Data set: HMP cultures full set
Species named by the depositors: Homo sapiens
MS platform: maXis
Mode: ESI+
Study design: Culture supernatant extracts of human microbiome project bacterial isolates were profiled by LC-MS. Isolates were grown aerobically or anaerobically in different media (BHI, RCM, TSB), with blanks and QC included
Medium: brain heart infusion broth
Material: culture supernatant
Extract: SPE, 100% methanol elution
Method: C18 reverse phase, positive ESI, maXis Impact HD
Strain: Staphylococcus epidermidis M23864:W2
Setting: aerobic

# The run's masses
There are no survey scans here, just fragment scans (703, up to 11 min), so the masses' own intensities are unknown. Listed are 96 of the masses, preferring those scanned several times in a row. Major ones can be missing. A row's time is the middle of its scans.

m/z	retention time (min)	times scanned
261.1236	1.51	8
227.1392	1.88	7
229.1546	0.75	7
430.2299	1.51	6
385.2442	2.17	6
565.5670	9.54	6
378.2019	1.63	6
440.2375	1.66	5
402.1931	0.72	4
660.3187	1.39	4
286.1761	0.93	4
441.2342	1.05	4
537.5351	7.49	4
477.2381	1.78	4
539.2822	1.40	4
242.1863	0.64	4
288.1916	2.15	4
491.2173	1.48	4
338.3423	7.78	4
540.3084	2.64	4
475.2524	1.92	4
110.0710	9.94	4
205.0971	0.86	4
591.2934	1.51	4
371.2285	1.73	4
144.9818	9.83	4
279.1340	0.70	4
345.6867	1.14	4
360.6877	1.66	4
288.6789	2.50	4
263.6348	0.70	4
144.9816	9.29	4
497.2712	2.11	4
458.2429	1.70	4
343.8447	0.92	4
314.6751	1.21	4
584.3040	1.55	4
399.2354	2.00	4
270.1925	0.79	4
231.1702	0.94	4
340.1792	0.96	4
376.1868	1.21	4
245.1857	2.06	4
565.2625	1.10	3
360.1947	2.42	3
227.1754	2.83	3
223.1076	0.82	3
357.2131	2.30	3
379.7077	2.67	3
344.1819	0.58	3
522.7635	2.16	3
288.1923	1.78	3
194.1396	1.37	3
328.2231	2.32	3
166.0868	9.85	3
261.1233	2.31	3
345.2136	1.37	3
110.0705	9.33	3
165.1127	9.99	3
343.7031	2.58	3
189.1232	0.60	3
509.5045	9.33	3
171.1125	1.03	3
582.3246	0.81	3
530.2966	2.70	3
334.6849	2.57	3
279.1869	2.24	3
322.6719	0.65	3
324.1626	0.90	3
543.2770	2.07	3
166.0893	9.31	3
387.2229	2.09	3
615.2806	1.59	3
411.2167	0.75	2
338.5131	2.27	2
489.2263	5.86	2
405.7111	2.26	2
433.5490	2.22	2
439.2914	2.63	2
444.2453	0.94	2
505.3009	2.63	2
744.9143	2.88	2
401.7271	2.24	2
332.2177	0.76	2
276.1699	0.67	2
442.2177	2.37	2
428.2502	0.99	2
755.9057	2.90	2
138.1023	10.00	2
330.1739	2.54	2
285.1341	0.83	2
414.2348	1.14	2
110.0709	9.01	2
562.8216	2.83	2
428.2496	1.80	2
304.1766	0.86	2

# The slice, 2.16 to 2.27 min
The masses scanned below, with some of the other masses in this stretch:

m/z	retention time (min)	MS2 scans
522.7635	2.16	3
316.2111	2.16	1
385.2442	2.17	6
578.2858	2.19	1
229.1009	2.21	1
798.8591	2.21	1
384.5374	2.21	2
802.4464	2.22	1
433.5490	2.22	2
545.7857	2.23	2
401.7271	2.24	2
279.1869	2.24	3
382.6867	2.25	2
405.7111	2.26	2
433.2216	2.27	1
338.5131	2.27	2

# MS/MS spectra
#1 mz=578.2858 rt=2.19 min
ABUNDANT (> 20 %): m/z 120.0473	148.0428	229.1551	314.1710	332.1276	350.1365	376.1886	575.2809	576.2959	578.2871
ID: C24H44N5O9S+; most likely C24H43N5O9S as [M+H]+. No structure assigned. Confidence 0.84.
Ranked candidates for C24H43N5O9S [M+H]+:
CC(C)CC(NC(=O)C1CCCN1C(=O)C(CCS(C)=O)NC(=O)C(NC(=O)C(N)C(C)O)C(C)O)C(=O)O (in silico) 0.07
CCC(C)C(NC(=O)C1CCCN1C(=O)C(CCS(C)=O)NC(=O)C(NC(=O)C(N)C(C)O)C(C)O)C(=O)O (in silico) 0.03
something else 0.90
Annotated peaks:
578.2871: C24H44N5O9S+ (precursor)
376.1886: C16H30N3O5S+
350.1365: C13H24N3O6S+
332.1276: C13H22N3O5S+
314.1710: C14H24N3O5+
229.1551: C11H21N2O3+
148.0428: C5H10NO2S+
120.0473: C4H10NOS+

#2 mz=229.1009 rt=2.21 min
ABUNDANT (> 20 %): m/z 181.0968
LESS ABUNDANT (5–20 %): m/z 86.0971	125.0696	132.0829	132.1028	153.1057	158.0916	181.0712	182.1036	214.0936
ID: [M+H]+ of C10H16N2O2S; a weak lead is cyclo(methionylpropyl), CSCCC1NC(=O)C2CCCN2C1=O or something close to it. Confidence 0.58. Likely class: Carboxylic acids and derivatives. This scan alone may not settle the call.
Annotated peaks:
181.0968: C9H13N2O2+
132.1028: C6H14NO2+
132.0829: C6H14NS+
125.0696: C6H9N2O+
86.0971: C5H12N+

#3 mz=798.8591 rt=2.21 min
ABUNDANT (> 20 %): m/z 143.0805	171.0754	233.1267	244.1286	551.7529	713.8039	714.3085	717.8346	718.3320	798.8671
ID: Not annotated.

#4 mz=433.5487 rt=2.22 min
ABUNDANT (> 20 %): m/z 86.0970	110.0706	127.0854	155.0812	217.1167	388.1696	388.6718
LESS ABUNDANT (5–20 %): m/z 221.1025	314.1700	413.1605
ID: Small ions: 86.0970 C5H12N+.

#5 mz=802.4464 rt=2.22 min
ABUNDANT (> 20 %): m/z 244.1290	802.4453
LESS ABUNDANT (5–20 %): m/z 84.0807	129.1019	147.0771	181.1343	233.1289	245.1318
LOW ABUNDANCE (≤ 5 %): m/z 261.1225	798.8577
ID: [M+H]+ of C38H59N9O10; a weak lead is CC(NC(=O)C(N)CCCCN)C(=O)NC(C(=O)N1CCCC1C(=O)NC(Cc1ccc(O)cc1)C(=O)N1CCCC1C(=O)NC(CCC(N)=O)C(=O)O)C(C)C or something close to it. Confidence 0.53.
Annotated peaks:
802.4453: C38H60N9O10+ (precursor)
261.1225: C14H17N2O3+
233.1289: C13H17N2O2+
181.1343: C10H17N2O+
147.0771: C5H11N2O3+
129.1019: C6H13N2O+
84.0807: C5H10N+

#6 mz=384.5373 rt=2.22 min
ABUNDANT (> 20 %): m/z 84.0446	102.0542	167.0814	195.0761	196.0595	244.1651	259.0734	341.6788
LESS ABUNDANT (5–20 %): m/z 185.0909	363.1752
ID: Small ions: 102.0542 C4H8NO2+, 84.0446 C4H6NO+.

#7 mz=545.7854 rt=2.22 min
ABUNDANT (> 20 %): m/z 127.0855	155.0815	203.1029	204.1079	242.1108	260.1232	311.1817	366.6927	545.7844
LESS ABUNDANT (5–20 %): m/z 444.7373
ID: Unassigned.

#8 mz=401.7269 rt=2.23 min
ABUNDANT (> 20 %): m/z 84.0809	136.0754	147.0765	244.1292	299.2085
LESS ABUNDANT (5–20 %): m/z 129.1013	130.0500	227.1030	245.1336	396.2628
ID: Small ions: 130.0500 C5H8NO3+, 84.0809 C5H10N+.

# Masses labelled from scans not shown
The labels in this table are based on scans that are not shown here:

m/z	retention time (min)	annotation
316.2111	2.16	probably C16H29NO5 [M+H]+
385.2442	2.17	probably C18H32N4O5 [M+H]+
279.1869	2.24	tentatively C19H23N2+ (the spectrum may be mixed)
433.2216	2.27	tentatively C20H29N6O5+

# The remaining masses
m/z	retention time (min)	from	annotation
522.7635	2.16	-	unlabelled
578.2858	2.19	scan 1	probably C24H43N5O9S [M+H]+
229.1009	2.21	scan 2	tentatively cyclo(methionylpropyl) or an isomer, C10H16N2O2S [M+H]+
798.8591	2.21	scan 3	unlabelled
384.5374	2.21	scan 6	unlabelled
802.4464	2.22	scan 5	tentatively CC(NC(=O)C(N)CCCCN)C(=O)NC(C(=O)N1CCCC1C(=O)NC(Cc1ccc(O)cc1)C(=O)N1CCCC1C(=O)NC(CCC(N)=O)C(=O)O)C(C)C or an isomer, C38H59N9O10 [M+H]+
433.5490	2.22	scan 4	unlabelled
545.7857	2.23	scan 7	unlabelled
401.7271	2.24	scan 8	unlabelled
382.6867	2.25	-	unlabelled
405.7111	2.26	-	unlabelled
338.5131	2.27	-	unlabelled